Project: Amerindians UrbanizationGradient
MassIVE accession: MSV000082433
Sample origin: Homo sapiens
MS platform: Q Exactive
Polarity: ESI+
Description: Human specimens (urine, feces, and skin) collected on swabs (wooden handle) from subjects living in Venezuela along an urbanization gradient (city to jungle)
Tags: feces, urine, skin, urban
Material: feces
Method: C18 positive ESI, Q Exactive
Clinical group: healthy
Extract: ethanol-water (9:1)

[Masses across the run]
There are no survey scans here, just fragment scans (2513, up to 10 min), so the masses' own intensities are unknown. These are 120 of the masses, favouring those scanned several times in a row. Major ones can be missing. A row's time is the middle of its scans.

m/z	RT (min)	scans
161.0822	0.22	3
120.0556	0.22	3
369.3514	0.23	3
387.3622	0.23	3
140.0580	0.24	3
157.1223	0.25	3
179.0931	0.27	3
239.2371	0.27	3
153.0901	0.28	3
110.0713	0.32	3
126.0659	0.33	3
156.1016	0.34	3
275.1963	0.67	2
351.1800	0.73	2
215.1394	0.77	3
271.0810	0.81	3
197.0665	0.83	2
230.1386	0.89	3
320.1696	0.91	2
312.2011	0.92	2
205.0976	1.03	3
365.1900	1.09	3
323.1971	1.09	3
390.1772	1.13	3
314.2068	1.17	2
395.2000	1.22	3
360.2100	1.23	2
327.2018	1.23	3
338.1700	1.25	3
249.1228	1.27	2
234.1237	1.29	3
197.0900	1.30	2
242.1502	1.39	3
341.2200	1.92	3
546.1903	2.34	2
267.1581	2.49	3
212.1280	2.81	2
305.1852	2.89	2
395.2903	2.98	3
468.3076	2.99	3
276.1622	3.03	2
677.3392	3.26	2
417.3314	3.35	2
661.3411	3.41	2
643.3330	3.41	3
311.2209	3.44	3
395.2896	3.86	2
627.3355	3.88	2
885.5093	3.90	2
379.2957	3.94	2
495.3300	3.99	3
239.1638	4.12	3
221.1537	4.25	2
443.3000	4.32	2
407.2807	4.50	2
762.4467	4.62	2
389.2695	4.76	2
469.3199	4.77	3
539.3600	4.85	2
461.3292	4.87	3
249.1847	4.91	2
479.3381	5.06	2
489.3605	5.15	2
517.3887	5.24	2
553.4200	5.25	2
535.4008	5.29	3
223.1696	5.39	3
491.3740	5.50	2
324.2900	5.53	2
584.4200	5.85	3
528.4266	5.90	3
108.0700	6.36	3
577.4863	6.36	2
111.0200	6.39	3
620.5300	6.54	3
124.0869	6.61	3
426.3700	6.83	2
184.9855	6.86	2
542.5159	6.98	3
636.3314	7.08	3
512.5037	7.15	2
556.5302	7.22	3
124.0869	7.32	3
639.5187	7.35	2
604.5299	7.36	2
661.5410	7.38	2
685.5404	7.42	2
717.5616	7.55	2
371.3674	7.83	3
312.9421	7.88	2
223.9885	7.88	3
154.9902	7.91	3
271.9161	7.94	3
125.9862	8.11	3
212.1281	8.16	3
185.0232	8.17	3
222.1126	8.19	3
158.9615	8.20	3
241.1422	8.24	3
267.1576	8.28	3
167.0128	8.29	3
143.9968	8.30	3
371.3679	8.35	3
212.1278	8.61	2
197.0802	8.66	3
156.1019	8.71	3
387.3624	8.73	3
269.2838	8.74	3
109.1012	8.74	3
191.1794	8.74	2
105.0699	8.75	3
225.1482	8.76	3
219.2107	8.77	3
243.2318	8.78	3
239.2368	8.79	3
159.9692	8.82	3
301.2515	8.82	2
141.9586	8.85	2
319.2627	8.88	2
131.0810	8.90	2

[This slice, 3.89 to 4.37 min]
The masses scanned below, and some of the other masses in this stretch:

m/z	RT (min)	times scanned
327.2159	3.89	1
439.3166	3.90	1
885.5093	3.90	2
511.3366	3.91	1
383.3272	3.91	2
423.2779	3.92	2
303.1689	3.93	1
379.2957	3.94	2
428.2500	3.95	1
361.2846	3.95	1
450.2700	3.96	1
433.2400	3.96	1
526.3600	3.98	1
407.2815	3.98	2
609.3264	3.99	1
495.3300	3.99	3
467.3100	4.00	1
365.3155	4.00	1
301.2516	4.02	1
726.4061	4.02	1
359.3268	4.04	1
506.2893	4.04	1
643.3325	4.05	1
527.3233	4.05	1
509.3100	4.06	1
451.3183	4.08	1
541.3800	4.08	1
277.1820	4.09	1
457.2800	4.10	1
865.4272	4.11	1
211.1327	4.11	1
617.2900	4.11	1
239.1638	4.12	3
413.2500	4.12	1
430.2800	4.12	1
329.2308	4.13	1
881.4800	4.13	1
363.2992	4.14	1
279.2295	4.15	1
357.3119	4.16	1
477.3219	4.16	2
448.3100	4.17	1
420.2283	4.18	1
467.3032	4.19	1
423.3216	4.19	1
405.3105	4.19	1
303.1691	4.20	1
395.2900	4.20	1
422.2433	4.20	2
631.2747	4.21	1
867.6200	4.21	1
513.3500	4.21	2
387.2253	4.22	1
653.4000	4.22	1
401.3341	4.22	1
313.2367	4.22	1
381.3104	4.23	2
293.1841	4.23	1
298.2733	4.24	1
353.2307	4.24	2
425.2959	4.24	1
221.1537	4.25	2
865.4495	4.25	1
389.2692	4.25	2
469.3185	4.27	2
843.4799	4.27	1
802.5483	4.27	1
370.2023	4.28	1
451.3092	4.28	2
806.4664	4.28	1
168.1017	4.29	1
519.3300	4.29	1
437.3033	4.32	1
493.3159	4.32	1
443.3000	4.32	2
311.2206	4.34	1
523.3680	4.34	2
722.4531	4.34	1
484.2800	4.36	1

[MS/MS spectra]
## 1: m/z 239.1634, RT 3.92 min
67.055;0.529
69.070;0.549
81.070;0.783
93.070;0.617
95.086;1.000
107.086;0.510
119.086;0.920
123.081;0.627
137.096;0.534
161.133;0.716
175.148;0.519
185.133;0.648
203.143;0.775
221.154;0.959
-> Ion formula C14H23O3+; adduct and structure open. Confidence 0.99.
Peaks:
  221.154 C14H21O2+ loss of H2O
  203.143 C14H19O+ loss of 2 H2O
  185.133 C14H17+ loss of 3 H2O
  175.148 C13H19+ loss of CH2O2 + H2O
  161.133 C12H17+ loss of C2H6O3
  137.096 C9H13O+
  123.081 C8H11O+
  119.086 C9H11+
  107.086 C8H11+
  95.086 C7H11+
  93.070 C7H9+
  81.070 C6H9+
  69.070 C5H9+
  67.055 C5H7+

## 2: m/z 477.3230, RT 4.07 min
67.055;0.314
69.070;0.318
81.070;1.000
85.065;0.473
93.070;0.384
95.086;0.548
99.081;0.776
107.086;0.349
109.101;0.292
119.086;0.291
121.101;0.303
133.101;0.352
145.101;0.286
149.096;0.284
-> Ion formula C28H45O6+; adduct and structure open. Confidence 1.00. Class: Prenol lipids.
Peaks:
  149.096 C10H13O+
  145.101 C11H13+
  119.086 C9H11+
  109.101 C8H13+
  107.086 C8H11+
  99.081 C6H11O+
  95.086 C7H11+
  93.070 C7H9+
  85.065 C5H9O+
  81.070 C6H9+
  69.070 C5H9+
  67.055 C5H7+

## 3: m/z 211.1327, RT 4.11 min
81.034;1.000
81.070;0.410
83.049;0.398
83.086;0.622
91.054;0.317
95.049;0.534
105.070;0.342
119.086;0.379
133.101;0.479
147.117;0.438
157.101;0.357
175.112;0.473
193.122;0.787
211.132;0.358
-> Ion formula C12H19O3+; adduct and structure open. Confidence 1.00.
Chance of each structure for C12H18O3 [M+H]+:
  47% 2-furan-octanoic acid, O=C(O)CCCCCCCc1ccco1
  53% not listed
Peaks:
  211.132 precursor
  193.122 C12H17O2+ loss of H2O
  175.112 C12H15O+ loss of 2 H2O
  157.101 C12H13+ loss of 3 H2O
  147.117 C11H15+ loss of CH2O2 + H2O
  119.086 C9H11+ loss of C3H8O3
  105.070 C8H9+
  95.049 C6H7O+
  91.054 C7H7+
  83.086 C6H11+
  83.049 C5H7O+
  81.070 C6H9+
  81.034 C5H5O+

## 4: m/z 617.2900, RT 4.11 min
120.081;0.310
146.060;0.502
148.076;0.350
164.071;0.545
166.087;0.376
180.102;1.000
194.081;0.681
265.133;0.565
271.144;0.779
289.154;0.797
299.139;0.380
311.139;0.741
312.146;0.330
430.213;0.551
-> Small ions: 120.081 C8H10N+.

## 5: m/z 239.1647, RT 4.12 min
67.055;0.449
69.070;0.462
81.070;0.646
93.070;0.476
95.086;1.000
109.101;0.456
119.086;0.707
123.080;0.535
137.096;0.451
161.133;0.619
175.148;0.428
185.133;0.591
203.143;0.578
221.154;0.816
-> Ion formula C14H23O3+; adduct and structure open. Confidence 0.99.
Peaks:
  221.154 C14H21O2+ loss of H2O
  203.143 C14H19O+ loss of 2 H2O
  185.133 C14H17+ loss of 3 H2O
  175.148 C13H19+ loss of CH2O2 + H2O
  161.133 C12H17+ loss of C2H6O3
  137.096 C9H13O+
  123.080 C8H11O+
  119.086 C9H11+
  109.101 C8H13+
  95.086 C7H11+
  93.070 C7H9+
  81.070 C6H9+
  69.070 C5H9+
  67.055 C5H7+

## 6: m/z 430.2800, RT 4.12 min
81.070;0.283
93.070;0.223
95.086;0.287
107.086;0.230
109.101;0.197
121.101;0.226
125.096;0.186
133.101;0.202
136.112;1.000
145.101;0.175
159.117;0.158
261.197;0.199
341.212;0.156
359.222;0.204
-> Ion formula C22H40NO7+; adduct and structure open. Confidence 0.93.
Peaks:
  359.222 C22H31O4+
  341.212 C22H29O3+
  159.117 C12H15+
  145.101 C11H13+
  125.096 C8H13O+
  109.101 C8H13+
  107.086 C8H11+
  95.086 C7H11+
  93.070 C7H9+
  81.070 C6H9+

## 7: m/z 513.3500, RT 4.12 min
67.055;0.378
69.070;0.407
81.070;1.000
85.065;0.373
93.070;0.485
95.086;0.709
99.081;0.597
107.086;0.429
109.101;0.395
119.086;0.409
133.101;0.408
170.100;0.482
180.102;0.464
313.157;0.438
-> Small ions: 119.086 C9H11+, 109.101 C8H13+, 107.086 C8H11+, 95.086 C7H11+, 93.070 C7H9+, 81.070 C6H9+, 69.070 C5H9+, 67.055 C5H7+.

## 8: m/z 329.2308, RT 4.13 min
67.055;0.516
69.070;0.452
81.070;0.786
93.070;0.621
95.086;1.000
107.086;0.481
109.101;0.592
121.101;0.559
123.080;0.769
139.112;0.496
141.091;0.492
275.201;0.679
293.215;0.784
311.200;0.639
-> Ion C18H33O5+, likely [M+H]+ of C18H32O5; structure open. Confidence 0.80.
Peaks:
  275.201 C18H27O2+ loss of 3 H2O
  141.091 C8H13O2+
  139.112 C9H15O+
  123.080 C8H11O+
  109.101 C8H13+
  107.086 C8H11+
  95.086 C7H11+
  93.070 C7H9+
  81.070 C6H9+
  69.070 C5H9+
  67.055 C5H7+

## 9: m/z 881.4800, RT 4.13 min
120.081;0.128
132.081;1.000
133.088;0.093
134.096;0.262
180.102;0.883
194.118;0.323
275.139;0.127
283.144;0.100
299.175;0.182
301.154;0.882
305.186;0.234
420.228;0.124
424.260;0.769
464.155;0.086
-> Small ions: 134.096 C9H12N+, 132.081 C9H10N+, 120.081 C8H10N+.

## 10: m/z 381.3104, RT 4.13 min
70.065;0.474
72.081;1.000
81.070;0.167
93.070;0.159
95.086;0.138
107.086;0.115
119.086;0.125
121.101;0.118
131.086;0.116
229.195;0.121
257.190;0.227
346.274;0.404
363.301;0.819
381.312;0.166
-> Ion C22H41N2O3+, likely [M+H]+ of C22H40N2O3; structure open. Confidence 0.89.
Chance of each structure for C22H40N2O3 [M+H]+:
  10% CCCCCC(O)C=CC1CCC(=O)C1CCCCC(=O)NCCCCN (in silico)
  90% not listed
Peaks:
  381.312 precursor
  363.301 C22H39N2O2+ loss of H2O
  346.274 C22H36NO2+ loss of H2O + NH3
  131.086 C10H11+
  119.086 C9H11+
  107.086 C8H11+
  95.086 C7H11+
  93.070 C7H9+
  81.070 C6H9+
  72.081 C4H10N+
  70.065 C4H8N+

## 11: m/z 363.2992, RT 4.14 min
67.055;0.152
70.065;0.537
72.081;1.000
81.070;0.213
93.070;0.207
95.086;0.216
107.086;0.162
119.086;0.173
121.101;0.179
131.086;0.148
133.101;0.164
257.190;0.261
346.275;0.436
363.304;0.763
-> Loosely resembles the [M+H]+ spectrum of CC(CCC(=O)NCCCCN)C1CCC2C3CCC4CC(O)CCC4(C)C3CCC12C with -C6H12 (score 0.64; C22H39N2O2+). Tentative formulas, best first: C22H39N2O2+ 0.85. Top candidate: [M+H]+ of C22H38N2O2. Under C22H39N2O2+: fragment formulas: 346.275 C22H36NO2+, 131.086 C10H11+, 119.086 C9H11+, 107.086 C8H11+, 95.086 C7H11+, 93.070 C7H9+, 81.070 C6H9+, 72.081 C4H10N+, 70.065 C4H8N+, 67.055 C5H7+.

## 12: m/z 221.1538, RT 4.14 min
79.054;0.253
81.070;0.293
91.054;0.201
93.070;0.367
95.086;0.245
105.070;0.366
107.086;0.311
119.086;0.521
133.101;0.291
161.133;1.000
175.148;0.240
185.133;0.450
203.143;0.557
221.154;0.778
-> Level 3: related to the [M+H-H2O]+ ion of Walleminone, C=C1CC(O)C(O)C(C)C(=O)CC2C1CC2(C)C, with -CH2 (-14.0157 Da). That gives C14H21O2+. The scaffold is a hypothesis.
Peaks:
  221.154 precursor
  203.143 C14H19O+ loss of H2O
  185.133 C14H17+ loss of 2 H2O
  175.148 C13H19+ loss of CH2O2
  161.133 C12H17+ loss of C2H4O2
  119.086 C9H11+
  107.086 C8H11+
  105.070 C8H9+
  95.086 C7H11+
  93.070 C7H9+
  91.054 C7H7+
  81.070 C6H9+
  79.054 C6H7+

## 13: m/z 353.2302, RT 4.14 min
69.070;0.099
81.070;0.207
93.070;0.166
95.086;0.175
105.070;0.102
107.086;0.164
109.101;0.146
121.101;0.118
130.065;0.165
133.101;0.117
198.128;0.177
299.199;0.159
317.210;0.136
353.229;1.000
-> Ion C18H34NaO5+, likely [M+Na]+ of C18H34O5; structure open. Confidence 0.73.
Peaks:
  353.229 precursor
  109.101 C8H13+
  107.086 C8H11+
  105.070 C8H9+
  95.086 C7H11+
  93.070 C7H9+
  81.070 C6H9+
  69.070 C5H9+

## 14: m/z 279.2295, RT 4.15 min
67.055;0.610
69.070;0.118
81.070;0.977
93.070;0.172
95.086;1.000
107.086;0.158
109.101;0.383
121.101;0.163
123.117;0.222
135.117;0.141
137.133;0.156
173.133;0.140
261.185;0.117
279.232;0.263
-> Ion formula C18H31O2+; adduct and structure open. Confidence 1.00.
Peaks:
  279.232 precursor
  137.133 C10H17+
  135.117 C10H15+
  123.117 C9H15+
  109.101 C8H13+
  107.086 C8H11+
  95.086 C7H11+
  93.070 C7H9+
  81.070 C6H9+
  69.070 C5H9+
  67.055 C5H7+

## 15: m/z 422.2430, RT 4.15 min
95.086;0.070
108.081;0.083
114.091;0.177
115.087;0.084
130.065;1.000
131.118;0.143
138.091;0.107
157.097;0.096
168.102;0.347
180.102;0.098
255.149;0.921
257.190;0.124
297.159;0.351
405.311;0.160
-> Ion C25H32N3O3+, likely [M+H]+ of C25H31N3O3; structure open. A better scan would help confirm this. Confidence 0.79.
Peaks:
  297.159 C18H21N2O2+
  257.190 C18H25O+
  255.149 C16H19N2O+
  180.102 C10H14NO2+
  168.102 C9H14NO2+
  157.097 C7H13N2O2+
  138.091 C8H12NO+
  131.118 C6H15N2O+
  130.065 C9H8N+
  115.087 C5H11N2O+
  114.091 C6H12NO+
  108.081 C7H10N+
  95.086 C7H11+

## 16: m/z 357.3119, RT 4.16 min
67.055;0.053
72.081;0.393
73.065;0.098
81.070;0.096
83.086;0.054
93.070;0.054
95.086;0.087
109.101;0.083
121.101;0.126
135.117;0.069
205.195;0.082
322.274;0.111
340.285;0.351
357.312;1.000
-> Ion C20H41N2O3+, likely [M+H]+ of C20H40N2O3; structure open. Confidence 0.96.
Peaks:
  357.312 precursor
  340.285 C20H38NO3+ loss of NH3
  322.274 C20H36NO2+ loss of H2O + NH3
  135.117 C10H15+
  109.101 C8H13+
  95.086 C7H11+
  93.070 C7H9+
  83.086 C6H11+
  81.070 C6H9+
  73.065 C4H9O+
  72.081 C4H10N+
  67.055 C5H7+

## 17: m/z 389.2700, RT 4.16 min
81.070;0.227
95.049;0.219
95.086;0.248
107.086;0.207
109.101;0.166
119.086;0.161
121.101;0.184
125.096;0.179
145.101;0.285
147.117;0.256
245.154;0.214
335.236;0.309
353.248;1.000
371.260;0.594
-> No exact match. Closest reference: cholic acid, CC(CCC(=O)O)C1CCC2C3C(O)CC4CC(O)CCC4(C)C3CC(O)C12C ([M+H-H2O]+ 391.2843), shifted by -2.0157 (-H2). Ion formula C24H37O4+. The scaffold is a hypothesis.
Peaks:
  371.260 C24H35O3+ loss of H2O
  353.248 C24H33O2+ loss of 2 H2O
  335.236 C24H31O+ loss of 3 H2O
  245.154 C16H21O2+
  147.117 C11H15+
  145.101 C11H13+
  119.086 C9H11+
  109.101 C8H13+
  107.086 C8H11+
  95.086 C7H11+
  81.070 C6H9+

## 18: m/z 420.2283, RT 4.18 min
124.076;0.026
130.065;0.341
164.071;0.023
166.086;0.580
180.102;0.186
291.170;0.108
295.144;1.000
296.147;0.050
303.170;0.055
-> Tentative composition C25H30N3O3+. Confidence 0.61.
Peaks:
  303.170 C17H23N2O3+
  295.144 C18H19N2O2+
  291.170 C16H23N2O3+
  180.102 C10H14NO2+
  166.086 C9H12NO2+
  130.065 C9H8N+

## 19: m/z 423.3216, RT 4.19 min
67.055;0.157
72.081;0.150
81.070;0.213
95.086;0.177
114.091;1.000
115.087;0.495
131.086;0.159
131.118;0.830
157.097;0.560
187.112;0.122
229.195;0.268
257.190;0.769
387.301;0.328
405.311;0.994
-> Ion C24H43N2O4+, likely [M+H]+ of C24H42N2O4; structure open. Confidence 0.88.
Peaks:
  405.311 C24H41N2O3+ loss of H2O
  387.301 C24H39N2O2+ loss of 2 H2O
  229.195 C17H25+
  187.112 C13H15O+
  157.097 C7H13N2O2+
  131.118 C6H15N2O+
  131.086 C10H11+
  115.087 C5H11N2O+
  114.091 C6H12NO+
  95.086 C7H11+
  81.070 C6H9+
  72.081 C4H10N+
  67.055 C5H7+

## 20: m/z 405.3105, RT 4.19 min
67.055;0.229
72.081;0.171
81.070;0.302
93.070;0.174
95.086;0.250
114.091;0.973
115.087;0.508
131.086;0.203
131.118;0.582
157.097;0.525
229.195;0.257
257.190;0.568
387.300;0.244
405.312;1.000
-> Appears at about the same time as scan 19, and the two masses fit one molecule, C24H42N2O4, as [M+H]+ there and [M+H-H2O]+ here. So this ion is probably C24H41N2O3+.
Peaks:
  405.312 precursor
  387.300 C24H39N2O2+ loss of H2O
  257.190 C18H25O+
  229.195 C17H25+
  157.097 C7H13N2O2+
  131.118 C6H15N2O+
  131.086 C10H11+
  115.087 C5H11N2O+
  114.091 C6H12NO+
  95.086 C7H11+
  93.070 C7H9+
  81.070 C6H9+
  72.081 C4H10N+
  67.055 C5H7+

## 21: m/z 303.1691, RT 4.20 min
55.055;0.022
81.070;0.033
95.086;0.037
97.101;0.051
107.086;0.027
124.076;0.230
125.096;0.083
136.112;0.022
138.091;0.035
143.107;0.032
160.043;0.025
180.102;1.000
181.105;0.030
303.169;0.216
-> Tentative composition C17H23N2O3+. Confidence 0.53.
Peaks:
  303.169 precursor
  180.102 C10H14NO2+
  125.096 C8H13O+
  124.076 C7H10NO+
  97.101 C7H13+

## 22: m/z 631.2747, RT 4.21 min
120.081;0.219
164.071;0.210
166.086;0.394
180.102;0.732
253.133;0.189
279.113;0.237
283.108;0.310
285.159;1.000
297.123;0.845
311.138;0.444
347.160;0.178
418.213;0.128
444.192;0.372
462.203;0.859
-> Small ions: 120.081 C8H10N+.

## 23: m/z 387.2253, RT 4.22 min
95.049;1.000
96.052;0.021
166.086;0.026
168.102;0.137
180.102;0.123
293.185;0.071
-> Ion C22H31N2O4+, likely [M+H]+ of C22H30N2O4; structure open. Confidence 0.90.
Peaks:
  293.185 C16H25N2O3+ loss of C6H6O
  180.102 C10H14NO2+
  168.102 C9H14NO2+
  95.049 C6H7O+

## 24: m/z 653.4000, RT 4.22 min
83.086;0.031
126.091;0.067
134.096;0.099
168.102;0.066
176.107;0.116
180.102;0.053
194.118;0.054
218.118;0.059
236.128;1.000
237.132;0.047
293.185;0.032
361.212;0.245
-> Tentative formulas, best first: C34H57N2O10+ 0.09. Small ions: 134.096 C9H12N+.

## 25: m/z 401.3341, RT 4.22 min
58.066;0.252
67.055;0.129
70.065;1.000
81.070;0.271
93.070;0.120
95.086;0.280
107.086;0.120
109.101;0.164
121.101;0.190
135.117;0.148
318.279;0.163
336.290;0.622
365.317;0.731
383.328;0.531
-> Small ions: 135.117 C10H15+, 109.101 C8H13+, 107.086 C8H11+, 95.086 C7H11+, 93.070 C7H9+, 81.070 C6H9+, 70.065 C4H8N+, 67.055 C5H7+, 58.066 C3H8N+.

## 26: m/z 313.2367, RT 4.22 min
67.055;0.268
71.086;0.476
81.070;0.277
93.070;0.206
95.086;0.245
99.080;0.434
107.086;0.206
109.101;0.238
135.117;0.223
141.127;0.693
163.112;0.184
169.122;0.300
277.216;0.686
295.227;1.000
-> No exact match. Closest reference: FA 18:2;O ([M+H]+ 297.2424), shifted by +15.9949 (+O). That gives C18H32O4 ([M+H]+). Reads as an extra oxygen (hydroxylated or oxidized form). Treat the relationship as a lead only.
Peaks:
  295.227 C18H31O3+ loss of H2O
  277.216 C18H29O2+ loss of 2 H2O
  169.122 C10H17O2+
  163.112 C11H15O+
  135.117 C10H15+
  109.101 C8H13+
  107.086 C8H11+
  99.080 C6H11O+
  95.086 C7H11+
  93.070 C7H9+
  81.070 C6H9+
  71.086 C5H11+
  67.055 C5H7+

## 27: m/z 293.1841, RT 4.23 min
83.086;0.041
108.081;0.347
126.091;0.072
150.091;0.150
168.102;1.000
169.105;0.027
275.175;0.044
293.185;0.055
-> Ion formula C16H25N2O3+; adduct and structure open. Confidence 0.98.
Peaks:
  293.185 precursor
  275.175 C16H23N2O2+ loss of H2O
  168.102 C9H14NO2+
  150.091 C9H12NO+
  126.091 C7H12NO+
  108.081 C7H10N+
  83.086 C6H11+

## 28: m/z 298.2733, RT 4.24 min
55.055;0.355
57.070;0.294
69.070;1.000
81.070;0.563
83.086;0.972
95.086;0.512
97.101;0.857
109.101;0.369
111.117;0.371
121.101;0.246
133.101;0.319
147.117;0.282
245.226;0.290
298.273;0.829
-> Ion formula C18H36NO2+; adduct and structure open. Confidence 1.00.
Peaks:
  298.273 precursor
  245.226 C18H29+ loss of 2 H2O + NH3
  147.117 C11H15+
  111.117 C8H15+
  109.101 C8H13+
  97.101 C7H13+
  95.086 C7H11+
  83.086 C6H11+
  81.070 C6H9+
  69.070 C5H9+
  57.070 C4H9+
  55.055 C4H7+

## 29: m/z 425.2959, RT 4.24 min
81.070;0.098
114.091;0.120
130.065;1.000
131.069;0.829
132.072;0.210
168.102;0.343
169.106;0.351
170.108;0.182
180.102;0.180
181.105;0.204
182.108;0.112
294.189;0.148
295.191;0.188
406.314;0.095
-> Small ions: 130.065 C9H8N+, 81.070 C6H9+.

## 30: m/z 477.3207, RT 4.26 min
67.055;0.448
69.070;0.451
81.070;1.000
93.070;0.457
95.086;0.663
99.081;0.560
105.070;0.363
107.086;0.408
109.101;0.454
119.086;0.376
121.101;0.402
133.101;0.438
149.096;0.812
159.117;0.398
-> Tentative composition C28H45O6+. Another ion of the same compound would help confirm this. Confidence 0.85.
Peaks:
  159.117 C12H15+
  149.096 C10H13O+
  119.086 C9H11+
  109.101 C8H13+
  107.086 C8H11+
  105.070 C8H9+
  99.081 C6H11O+
  95.086 C7H11+
  93.070 C7H9+
  81.070 C6H9+
  69.070 C5H9+
  67.055 C5H7+

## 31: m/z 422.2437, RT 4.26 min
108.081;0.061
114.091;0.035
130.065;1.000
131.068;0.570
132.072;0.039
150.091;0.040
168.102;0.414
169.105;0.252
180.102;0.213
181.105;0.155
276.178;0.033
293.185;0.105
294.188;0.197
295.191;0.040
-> Ion C25H32N3O3+, likely [M+H]+ of C25H31N3O3; structure open. Confidence 0.88.
Peaks:
  293.185 C16H25N2O3+
  180.102 C10H14NO2+
  168.102 C9H14NO2+
  130.065 C9H8N+
  108.081 C7H10N+

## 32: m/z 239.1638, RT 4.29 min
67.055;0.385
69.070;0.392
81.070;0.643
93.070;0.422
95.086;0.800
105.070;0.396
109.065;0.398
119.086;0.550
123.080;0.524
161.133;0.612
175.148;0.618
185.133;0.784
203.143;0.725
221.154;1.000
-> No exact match. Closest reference: FA 18:2;O3 ([M+H-2H2O]+ 293.2111), shifted by -54.0470 (-C4H6). That gives C14H23O3+. The link is tentative.
Peaks:
  221.154 C14H21O2+ loss of H2O
  203.143 C14H19O+ loss of 2 H2O
  185.133 C14H17+ loss of 3 H2O
  175.148 C13H19+ loss of CH2O2 + H2O
  161.133 C12H17+ loss of C2H6O3
  123.080 C8H11O+
  119.086 C9H11+
  109.065 C7H9O+
  105.070 C8H9+
  95.086 C7H11+
  93.070 C7H9+
  81.070 C6H9+
  69.070 C5H9+
  67.055 C5H7+

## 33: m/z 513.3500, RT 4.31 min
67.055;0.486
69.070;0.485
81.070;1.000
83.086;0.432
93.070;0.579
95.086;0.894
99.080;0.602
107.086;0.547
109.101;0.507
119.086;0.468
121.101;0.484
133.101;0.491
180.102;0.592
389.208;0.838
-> Small ions: 119.086 C9H11+, 109.101 C8H13+, 107.086 C8H11+, 95.086 C7H11+, 93.070 C7H9+, 83.086 C6H11+, 81.070 C6H9+, 69.070 C5H9+, 67.055 C5H7+.

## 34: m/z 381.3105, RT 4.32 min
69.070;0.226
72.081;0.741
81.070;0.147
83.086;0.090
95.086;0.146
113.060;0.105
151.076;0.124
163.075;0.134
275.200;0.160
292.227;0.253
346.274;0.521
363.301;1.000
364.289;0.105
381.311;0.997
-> Ion formula C22H41N2O3+; adduct and structure open. Confidence 0.98.
Peaks:
  381.311 precursor
  363.301 C22H39N2O2+ loss of H2O
  346.274 C22H36NO2+ loss of H2O + NH3
  292.227 C18H30NO2+ loss of C4H11NO
  163.075 C10H11O2+
  151.076 C9H11O2+
  113.060 C6H9O2+
  95.086 C7H11+
  83.086 C6H11+
  81.070 C6H9+
  72.081 C4H10N+
  69.070 C5H9+

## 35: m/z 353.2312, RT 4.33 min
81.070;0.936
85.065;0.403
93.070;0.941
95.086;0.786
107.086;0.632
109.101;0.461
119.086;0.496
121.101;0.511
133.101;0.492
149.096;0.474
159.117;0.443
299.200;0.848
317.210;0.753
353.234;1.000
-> Ion formula C20H33O5+; adduct and structure open. Confidence 1.00.
Peaks:
  353.234 precursor
  317.210 C20H29O3+ loss of 2 H2O
  299.200 C20H27O2+ loss of 3 H2O
  159.117 C12H15+
  149.096 C10H13O+
  119.086 C9H11+
  109.101 C8H13+
  107.086 C8H11+
  95.086 C7H11+
  93.070 C7H9+
  85.065 C5H9O+
  81.070 C6H9+

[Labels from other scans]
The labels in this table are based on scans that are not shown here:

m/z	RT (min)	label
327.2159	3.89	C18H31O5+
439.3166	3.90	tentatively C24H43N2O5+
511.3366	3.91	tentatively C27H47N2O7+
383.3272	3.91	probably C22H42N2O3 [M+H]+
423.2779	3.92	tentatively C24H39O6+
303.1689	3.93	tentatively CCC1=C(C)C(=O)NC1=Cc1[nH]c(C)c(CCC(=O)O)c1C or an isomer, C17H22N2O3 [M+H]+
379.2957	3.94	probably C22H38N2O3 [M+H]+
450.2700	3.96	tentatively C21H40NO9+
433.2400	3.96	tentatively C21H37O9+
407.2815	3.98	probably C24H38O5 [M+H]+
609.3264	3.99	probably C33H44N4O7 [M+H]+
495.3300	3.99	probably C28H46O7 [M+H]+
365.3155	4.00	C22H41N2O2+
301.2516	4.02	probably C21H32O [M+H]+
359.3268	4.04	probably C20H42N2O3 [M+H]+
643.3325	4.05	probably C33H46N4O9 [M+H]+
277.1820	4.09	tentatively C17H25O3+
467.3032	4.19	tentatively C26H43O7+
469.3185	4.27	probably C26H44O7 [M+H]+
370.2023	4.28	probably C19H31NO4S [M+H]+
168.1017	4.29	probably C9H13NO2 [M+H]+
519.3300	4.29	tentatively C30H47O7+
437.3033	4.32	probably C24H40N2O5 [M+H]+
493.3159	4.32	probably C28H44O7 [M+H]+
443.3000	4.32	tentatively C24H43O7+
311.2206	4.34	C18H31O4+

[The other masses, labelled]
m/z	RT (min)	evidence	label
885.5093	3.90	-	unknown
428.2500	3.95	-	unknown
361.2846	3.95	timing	probably [M+H-H2O]+ of the molecule that gives 379.2957 (C22H38N2O3)
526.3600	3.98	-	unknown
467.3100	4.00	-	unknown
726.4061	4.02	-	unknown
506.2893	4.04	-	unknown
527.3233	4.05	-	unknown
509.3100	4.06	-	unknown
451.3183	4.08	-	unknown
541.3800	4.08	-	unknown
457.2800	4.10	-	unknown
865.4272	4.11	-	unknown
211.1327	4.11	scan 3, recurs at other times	C12H19O3+ (perhaps background, or a peak's tail)
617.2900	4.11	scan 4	unknown
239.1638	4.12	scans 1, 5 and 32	C14H23O3+
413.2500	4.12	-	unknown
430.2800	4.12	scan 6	C22H40NO7+
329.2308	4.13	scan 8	probably C18H32O5 [M+H]+
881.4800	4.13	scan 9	unknown
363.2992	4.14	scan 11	unknown
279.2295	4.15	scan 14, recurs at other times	C18H31O2+ (perhaps background, or a peak's tail)
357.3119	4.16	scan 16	probably C20H40N2O3 [M+H]+
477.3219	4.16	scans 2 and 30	C28H45O6+
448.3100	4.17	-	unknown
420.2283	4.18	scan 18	tentatively C25H30N3O3+
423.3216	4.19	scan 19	probably C24H42N2O4 [M+H]+
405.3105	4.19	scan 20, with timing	probably [M+H-H2O]+ of the molecule that gives 423.3216 (C24H42N2O4)
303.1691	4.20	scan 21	tentatively C17H23N2O3+
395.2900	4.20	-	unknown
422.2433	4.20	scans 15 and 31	probably C25H31N3O3 [M+H]+
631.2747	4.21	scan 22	unknown
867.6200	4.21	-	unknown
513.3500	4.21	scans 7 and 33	unknown
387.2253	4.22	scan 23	probably C22H30N2O4 [M+H]+
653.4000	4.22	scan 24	unknown
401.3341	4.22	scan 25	unknown
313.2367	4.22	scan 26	probably C18H32O4 [M+H]+
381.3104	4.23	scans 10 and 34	probably C22H40N2O3 [M+H]+
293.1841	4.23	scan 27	C16H25N2O3+
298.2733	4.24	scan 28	C18H36NO2+
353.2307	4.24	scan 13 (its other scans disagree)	probably C18H34O5 [M+Na]+
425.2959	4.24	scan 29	unknown
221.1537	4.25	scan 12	C14H21O2+
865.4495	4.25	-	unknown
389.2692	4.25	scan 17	C24H37O4+
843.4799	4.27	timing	probably [2M+H]+ of the molecule that gives 422.2433 (C25H31N3O3)
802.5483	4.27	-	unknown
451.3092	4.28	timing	probably [M+H-H2O]+ of the molecule that gives 469.3185 (C26H44O7)
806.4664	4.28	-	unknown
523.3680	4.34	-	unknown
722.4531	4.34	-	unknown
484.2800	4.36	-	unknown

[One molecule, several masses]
- At 3.94 min, 2 masses probably come from one molecule, C22H38N2O3: 379.2957 [M+H]+ and 361.2846 [M+H-H2O]+.
- At 4.19 min, 2 masses probably come from one molecule, C24H42N2O4: 423.3216 [M+H]+ and 405.3105 [M+H-H2O]+.
- At 4.20 min, 2 masses probably come from one molecule, C25H31N3O3: 422.2433 [M+H]+ and 843.4799 [2M+H]+.
- At 4.27 min, 2 masses probably come from one molecule, C26H44O7: 469.3185 [M+H]+ and 451.3092 [M+H-H2O]+.